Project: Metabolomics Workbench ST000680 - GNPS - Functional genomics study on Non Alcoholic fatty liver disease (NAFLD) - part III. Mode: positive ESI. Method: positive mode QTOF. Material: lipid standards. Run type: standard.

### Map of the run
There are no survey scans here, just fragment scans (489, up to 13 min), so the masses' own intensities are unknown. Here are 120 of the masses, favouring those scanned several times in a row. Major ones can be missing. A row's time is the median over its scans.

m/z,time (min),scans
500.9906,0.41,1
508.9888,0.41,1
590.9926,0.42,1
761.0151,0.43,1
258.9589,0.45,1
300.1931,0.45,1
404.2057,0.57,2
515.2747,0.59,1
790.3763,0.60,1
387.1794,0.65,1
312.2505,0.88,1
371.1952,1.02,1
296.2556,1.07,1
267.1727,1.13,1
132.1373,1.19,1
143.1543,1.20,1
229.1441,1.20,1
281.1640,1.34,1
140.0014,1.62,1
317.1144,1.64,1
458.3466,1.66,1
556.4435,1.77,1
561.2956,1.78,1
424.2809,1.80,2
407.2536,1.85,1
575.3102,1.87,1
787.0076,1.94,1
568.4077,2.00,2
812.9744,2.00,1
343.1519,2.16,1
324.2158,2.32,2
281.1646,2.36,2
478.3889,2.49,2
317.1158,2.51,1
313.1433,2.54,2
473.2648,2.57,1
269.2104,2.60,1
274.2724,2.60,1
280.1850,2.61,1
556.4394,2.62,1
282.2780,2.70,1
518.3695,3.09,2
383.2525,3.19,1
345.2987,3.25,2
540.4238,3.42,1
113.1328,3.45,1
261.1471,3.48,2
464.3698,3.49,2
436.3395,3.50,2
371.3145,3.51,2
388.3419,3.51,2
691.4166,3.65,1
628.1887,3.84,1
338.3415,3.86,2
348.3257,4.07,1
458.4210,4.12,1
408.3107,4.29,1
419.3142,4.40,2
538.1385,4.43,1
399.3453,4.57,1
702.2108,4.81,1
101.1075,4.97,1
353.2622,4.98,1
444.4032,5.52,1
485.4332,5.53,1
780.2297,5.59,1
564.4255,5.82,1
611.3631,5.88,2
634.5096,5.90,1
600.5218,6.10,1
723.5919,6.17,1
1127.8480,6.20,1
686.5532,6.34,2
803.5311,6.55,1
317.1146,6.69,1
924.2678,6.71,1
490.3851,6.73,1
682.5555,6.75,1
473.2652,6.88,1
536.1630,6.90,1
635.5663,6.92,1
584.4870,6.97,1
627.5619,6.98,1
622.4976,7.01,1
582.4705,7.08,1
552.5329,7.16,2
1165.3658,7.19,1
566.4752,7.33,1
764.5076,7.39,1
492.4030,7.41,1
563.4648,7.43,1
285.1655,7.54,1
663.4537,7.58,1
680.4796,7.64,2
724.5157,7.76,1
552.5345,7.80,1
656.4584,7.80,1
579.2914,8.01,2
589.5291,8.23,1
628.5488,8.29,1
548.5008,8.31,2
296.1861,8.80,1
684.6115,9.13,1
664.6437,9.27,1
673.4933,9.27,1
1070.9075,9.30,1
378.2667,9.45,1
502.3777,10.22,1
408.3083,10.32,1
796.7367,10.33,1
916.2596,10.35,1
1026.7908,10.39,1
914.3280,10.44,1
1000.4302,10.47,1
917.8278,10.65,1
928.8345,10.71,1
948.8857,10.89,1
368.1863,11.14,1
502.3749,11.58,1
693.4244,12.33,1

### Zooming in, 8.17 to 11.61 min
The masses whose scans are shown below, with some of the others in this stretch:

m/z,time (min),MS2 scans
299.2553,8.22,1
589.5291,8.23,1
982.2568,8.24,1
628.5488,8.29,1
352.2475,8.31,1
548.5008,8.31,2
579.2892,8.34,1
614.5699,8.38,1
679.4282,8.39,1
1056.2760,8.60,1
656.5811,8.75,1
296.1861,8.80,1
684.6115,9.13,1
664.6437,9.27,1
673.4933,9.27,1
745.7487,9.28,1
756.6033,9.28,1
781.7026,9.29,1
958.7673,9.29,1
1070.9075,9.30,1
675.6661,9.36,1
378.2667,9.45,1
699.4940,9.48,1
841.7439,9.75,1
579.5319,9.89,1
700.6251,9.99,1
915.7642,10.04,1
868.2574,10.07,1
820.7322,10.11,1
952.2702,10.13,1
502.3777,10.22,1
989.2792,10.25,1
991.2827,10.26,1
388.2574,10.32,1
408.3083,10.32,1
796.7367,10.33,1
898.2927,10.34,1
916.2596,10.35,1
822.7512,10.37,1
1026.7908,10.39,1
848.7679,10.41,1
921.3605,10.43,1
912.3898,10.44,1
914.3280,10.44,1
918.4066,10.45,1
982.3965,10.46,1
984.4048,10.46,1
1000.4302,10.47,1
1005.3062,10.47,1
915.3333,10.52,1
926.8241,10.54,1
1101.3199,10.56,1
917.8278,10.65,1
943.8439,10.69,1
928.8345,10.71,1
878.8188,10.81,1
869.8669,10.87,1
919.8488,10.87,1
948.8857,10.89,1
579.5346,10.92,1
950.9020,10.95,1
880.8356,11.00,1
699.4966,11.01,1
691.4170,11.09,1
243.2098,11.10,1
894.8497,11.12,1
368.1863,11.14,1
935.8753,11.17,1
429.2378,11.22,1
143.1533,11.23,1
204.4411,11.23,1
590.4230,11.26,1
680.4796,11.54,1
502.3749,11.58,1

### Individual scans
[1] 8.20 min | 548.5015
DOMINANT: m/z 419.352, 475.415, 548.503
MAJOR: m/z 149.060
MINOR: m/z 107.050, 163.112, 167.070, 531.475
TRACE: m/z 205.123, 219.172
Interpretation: Likely Irganox 1076, CCCCCCCCCCCCCCCCCCOC(=O)CCc1cc(C(C)(C)C)c(O)c(C(C)(C)C)c1 or a close isomer (C35H62O3, [M+NH4]+). Class: Fatty Acyls.

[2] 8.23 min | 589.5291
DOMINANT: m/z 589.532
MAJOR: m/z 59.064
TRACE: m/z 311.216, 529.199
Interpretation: Ion formula C37H69N2O3+; adduct and structure open. This ion alone may not settle the call.

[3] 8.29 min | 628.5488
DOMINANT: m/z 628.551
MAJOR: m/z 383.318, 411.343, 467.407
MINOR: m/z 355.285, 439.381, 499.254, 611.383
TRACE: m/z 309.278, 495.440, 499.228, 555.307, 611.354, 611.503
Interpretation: triacylglycerol; TG 34:0; C37H70O6; [M+NH4]+. Sum composition; the individual chains are not resolved.

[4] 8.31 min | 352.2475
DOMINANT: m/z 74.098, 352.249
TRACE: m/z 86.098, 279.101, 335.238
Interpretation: Ion formula C20H34NO4+; adduct and structure open. This scan alone may not settle the call.

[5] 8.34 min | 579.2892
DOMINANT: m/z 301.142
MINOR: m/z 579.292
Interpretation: Best ion formula, uncertain: C32H44NaO8+. This scan alone may not settle the call.

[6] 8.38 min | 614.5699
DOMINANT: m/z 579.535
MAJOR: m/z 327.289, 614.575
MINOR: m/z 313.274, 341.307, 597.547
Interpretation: diacylglycerol; DG 34:0; C37H72O5; [M+NH4]+.

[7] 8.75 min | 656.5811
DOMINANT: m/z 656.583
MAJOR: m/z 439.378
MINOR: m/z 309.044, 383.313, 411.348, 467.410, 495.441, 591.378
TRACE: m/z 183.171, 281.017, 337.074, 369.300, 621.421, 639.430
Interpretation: Lipid: TG 36:0 (C39H74O6, [M+NH4]+).

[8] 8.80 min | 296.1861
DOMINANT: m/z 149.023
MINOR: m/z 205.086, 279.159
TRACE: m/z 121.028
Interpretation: Likely Dibutyl phthalate, CCCCOC(=O)c1ccccc1C(=O)OCCCC or a close isomer (C16H22O4, [M+NH4]+).
Structure candidates for C16H22O4 [M+NH4]+, most likely first:
- Dibutyl phthalate, CCCCOC(=O)c1ccccc1C(=O)OCCCC 0.45
- Diisobutyl phthalate, CC(C)COC(=O)c1ccccc1C(=O)OCC(C)C 0.03
- something else 0.52

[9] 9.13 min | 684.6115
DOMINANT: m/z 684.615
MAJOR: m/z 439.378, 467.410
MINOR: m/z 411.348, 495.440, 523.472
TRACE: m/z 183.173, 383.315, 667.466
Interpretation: triacylglycerol; TG 38:0; C41H78O6; [M+NH4]+.

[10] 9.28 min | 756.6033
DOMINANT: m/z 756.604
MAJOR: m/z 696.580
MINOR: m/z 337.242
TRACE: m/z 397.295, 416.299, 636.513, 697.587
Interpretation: Candidate ion formulas, none certain: C43H82NO9+, score 0.12. Losses from the precursor: C2H4O2 to 696.580.

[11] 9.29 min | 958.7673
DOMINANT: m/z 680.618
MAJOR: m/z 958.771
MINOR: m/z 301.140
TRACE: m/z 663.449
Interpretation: Best ion formula, uncertain: C56H105NNaO9+. This ion alone may not settle the call.

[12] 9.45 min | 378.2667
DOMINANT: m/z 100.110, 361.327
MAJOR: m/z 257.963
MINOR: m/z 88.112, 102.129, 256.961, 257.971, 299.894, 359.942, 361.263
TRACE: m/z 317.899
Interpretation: By mass alone: 102.129 C6H16N+, 88.112 C5H14N+.

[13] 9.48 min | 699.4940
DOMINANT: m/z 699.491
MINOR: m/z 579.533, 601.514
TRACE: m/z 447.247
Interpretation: Ion C37H73NaO8P+, likely [M+Na]+ of C37H73O8P; structure open. Class: Glycerophospholipids. This scan alone may not settle the call.

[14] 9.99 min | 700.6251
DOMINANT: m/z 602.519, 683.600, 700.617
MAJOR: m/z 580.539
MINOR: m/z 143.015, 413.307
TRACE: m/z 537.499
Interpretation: Ion formula C42H86NO4S+; adduct and structure open. This scan alone may not settle the call.

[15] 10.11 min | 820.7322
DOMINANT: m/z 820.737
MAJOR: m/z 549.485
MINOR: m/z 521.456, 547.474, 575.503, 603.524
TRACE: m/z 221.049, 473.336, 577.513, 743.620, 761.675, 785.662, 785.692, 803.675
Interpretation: Ion C51H98NO6+, likely [M+NH4]+ of C51H94O6; structure open.

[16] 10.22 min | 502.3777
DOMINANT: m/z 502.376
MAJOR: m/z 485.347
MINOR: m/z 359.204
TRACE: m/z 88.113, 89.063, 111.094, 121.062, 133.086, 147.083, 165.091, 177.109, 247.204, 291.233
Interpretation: Ion C27H52NO7+, likely [M+NH4]+ of C27H48O7; structure open.
Structure candidates for C27H48O7 [M+NH4]+, most likely first:
- CCCCCCC(C)(C)c1ccc(OCCOCCOCCOCCOCCOCCO)cc1 0.13
- CCCCCCCCCc1ccc(OCCOCCOCCOCCOCCOCCO)cc1 0.12
- something else 0.75

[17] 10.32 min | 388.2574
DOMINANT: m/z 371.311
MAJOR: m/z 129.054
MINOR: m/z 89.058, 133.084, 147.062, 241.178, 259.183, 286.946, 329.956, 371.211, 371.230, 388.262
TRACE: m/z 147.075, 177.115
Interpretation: Losses from the precursor: NH3 to 371.230. By mass alone: 89.058 C4H9O2+.

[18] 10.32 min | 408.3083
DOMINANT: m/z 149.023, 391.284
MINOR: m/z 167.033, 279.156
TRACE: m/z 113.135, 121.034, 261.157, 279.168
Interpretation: Ion C24H42NO4+, likely [M+NH4]+ of C24H38O4; structure open. Class: Benzene and substituted derivatives.

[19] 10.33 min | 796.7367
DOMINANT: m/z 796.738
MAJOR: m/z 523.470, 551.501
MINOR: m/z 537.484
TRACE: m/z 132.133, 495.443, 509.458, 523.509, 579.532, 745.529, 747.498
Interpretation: Lipid: TG 46:0 (C49H94O6, [M+NH4]+).

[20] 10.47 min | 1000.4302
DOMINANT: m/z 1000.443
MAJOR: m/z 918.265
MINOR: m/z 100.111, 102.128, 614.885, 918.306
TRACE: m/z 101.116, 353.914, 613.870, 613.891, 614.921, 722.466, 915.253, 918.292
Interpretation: By mass alone: 102.128 C6H16N+, 100.111 C6H14N+.

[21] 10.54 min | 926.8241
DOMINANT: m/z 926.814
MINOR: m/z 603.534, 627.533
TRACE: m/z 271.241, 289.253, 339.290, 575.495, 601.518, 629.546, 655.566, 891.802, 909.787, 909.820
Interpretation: Ion C59H108NO6+, likely [M+NH4]+ of C59H104O6; structure open.

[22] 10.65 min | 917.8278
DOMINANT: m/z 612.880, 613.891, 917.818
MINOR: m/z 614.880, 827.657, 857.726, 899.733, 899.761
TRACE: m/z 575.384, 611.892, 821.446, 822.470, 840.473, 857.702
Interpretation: Best ion formula, uncertain: C57H109N2O6+. This ion alone may not settle the call.

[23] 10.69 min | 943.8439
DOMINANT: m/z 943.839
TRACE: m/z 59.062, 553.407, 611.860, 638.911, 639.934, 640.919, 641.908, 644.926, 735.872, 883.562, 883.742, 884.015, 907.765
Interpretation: Best ion formula, uncertain: C59H111N2O6+. This ion alone may not settle the call.

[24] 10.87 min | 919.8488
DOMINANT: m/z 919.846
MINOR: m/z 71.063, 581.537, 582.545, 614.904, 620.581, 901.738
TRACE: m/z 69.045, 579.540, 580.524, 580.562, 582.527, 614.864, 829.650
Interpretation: Best ion formula, uncertain: C58H112NO6+. What was isolated is the M+1 isotope of that ion.

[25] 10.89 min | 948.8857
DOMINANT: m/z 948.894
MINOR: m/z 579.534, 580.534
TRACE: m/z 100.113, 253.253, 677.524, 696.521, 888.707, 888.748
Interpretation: Best ion formula, uncertain: C60H118NO6+.

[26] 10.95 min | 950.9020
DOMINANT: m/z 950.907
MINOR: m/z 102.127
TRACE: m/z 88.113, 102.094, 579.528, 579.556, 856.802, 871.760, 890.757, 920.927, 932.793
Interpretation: Best ion formula, uncertain: C60H120NO6+. This scan alone may not settle the call.

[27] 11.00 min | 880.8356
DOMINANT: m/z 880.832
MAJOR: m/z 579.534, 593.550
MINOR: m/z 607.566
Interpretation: Ion C55H110NO6+, likely [M+NH4]+ of C55H106O6; structure open.

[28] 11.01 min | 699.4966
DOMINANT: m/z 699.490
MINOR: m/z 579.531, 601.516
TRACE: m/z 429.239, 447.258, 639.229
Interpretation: Ion C37H73NaO8P+, likely [M+Na]+ of C37H73O8P; structure open.

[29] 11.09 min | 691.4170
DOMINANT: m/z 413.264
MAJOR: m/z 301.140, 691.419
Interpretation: Best ion formula, uncertain: C40H60NaO8+. This scan alone may not settle the call.

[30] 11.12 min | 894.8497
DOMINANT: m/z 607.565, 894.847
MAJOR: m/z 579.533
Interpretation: Ion C56H112NO6+, likely [M+NH4]+ of C56H108O6; structure open.

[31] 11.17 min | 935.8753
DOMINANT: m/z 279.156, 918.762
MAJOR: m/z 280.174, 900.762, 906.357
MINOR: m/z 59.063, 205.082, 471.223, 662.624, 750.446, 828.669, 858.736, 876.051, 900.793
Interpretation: Ion formula C58H115N2O6+; adduct and structure open. This ion alone may not settle the call.

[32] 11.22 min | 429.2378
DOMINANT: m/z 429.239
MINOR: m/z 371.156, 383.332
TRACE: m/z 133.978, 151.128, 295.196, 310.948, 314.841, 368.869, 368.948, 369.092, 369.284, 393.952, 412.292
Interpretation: No confident match or formula.

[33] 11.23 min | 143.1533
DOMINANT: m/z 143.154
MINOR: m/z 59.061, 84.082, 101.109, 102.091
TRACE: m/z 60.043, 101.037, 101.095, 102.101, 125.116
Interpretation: Ion C8H19N2+, likely [M+H]+ of C8H18N2; structure open.
Structure candidates for C8H18N2 [M+H]+, most likely first:
- N,N'-di(propan-2-yl)ethene-1,2-diamine, CC(C)NC=CNC(C)C 0.06
- N,N'-di(propan-2-yl)ethanimidamide, CC(=NC(C)C)NC(C)C 0.06
- something else 0.88

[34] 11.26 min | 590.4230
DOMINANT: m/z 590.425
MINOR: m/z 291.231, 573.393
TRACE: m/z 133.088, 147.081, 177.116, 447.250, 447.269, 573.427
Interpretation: Ion formula C31H60NO9+; adduct and structure open.

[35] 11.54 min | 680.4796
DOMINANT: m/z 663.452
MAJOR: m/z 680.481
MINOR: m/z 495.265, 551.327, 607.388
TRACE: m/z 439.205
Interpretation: Likely Tris(2,4-di-tert-butylphenyl)phosphate, CC(C)(C)c1ccc(OP(=O)(Oc2ccc(C(C)(C)C)cc2C(C)(C)C)Oc2ccc(C(C)(C)C)cc2C(C)(C)C)c(C(C)(C)C)c1 (C42H63O4P, [M+NH4]+).
Structure candidates for C42H63O4P [M+NH4]+, most likely first:
- Tris(2,4-di-tert-butylphenyl)phosphate, CC(C)(C)c1ccc(OP(=O)(Oc2ccc(C(C)(C)C)cc2C(C)(C)C)Oc2ccc(C(C)(C)C)cc2C(C)(C)C)c(C(C)(C)C)c1 0.73
- tris(3,5-ditert-butylphenyl) phosphate, CC(C)(C)c1cc(OP(=O)(Oc2cc(C(C)(C)C)cc(C(C)(C)C)c2)Oc2cc(C(C)(C)C)cc(C(C)(C)C)c2)cc(C(C)(C)C)c1 0.04
- something else 0.23

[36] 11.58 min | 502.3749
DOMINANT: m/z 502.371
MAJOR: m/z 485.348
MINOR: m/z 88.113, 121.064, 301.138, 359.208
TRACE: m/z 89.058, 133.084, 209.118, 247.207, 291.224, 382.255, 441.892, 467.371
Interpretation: Ion C27H52NO7+, likely [M+NH4]+ of C27H48O7; structure open.
Structure candidates for C27H48O7 [M+NH4]+, most likely first:
- CCCCCCCCCc1ccc(OCCOCCOCCOCCOCCOCCO)cc1 0.25
- CCCCCCC(C)(C)c1ccc(OCCOCCOCCOCCOCCOCCO)cc1 0.19
- CCCCCCCCCc1ccccc1OCCOCCOCCOCCOCCOCCO 0.09
- something else 0.47

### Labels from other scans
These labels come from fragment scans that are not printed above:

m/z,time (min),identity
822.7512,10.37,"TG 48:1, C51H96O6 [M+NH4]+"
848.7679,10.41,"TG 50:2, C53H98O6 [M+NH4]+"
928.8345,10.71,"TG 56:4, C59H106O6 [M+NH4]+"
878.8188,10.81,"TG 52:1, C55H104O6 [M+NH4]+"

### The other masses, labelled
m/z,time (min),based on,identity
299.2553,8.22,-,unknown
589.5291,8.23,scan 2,probably C37H69N2O3+
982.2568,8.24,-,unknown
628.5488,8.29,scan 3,"TG 34:0, C37H70O6 [M+NH4]+"
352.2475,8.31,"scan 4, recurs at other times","probably C20H34NO4+ (perhaps background, or a peak's tail)"
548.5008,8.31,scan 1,"likely Irganox 1076 or an isomer, C35H62O3 [M+NH4]+, usually a lab contaminant"
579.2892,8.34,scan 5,tentatively C32H44NaO8+
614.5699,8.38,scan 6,"DG 34:0, C37H72O5 [M+NH4]+"
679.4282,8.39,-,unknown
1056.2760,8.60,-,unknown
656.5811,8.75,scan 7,"TG 36:0, C39H74O6 [M+NH4]+"
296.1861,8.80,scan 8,"likely Dibutyl phthalate or an isomer, C16H22O4 [M+NH4]+, usually a lab contaminant"
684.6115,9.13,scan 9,"TG 38:0, C41H78O6 [M+NH4]+"
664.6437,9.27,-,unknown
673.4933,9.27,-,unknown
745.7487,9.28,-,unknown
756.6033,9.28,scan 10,unknown
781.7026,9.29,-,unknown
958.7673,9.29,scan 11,tentatively C56H105NNaO9+
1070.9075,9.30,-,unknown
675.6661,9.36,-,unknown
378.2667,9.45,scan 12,unknown
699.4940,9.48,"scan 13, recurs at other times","probably C37H73O8P [M+Na]+ (perhaps background, or a peak's tail)"
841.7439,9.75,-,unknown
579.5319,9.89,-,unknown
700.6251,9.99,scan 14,probably C42H86NO4S+
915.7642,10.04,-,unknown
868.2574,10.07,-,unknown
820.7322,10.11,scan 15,probably C51H94O6 [M+NH4]+
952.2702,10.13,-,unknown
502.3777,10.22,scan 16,probably C27H48O7 [M+NH4]+
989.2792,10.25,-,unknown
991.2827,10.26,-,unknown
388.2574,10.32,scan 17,unknown
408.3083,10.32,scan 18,probably C24H38O4 [M+NH4]+
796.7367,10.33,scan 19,"TG 46:0, C49H94O6 [M+NH4]+"
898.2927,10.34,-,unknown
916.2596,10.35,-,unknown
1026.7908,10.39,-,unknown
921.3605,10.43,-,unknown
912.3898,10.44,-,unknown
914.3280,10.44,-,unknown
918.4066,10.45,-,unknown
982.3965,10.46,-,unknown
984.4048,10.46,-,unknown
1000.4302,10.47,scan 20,unknown
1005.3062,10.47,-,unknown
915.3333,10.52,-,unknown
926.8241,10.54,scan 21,probably C59H104O6 [M+NH4]+
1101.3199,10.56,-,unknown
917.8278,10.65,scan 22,tentatively C57H109N2O6+
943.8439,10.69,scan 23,tentatively C59H111N2O6+
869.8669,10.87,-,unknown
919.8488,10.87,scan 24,perhaps an isotope peak of C58H112NO6+
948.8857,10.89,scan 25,tentatively C60H118NO6+
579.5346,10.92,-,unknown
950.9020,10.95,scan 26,tentatively C60H120NO6+
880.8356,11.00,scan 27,probably C55H106O6 [M+NH4]+
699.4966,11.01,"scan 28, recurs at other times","probably C37H73O8P [M+Na]+ (perhaps background, or a peak's tail)"
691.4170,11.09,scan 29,tentatively C40H60NaO8+
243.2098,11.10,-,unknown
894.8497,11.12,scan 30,probably C56H108O6 [M+NH4]+
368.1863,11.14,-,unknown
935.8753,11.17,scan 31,probably C58H115N2O6+
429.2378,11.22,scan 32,unknown
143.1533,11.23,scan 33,probably C8H18N2 [M+H]+
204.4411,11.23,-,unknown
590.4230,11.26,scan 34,probably C31H60NO9+
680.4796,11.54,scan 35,"likely Tris(2,4-di-tert-butylphenyl)phosphate, C42H63O4P [M+NH4]+, usually a lab contaminant"
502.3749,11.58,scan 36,probably C27H48O7 [M+NH4]+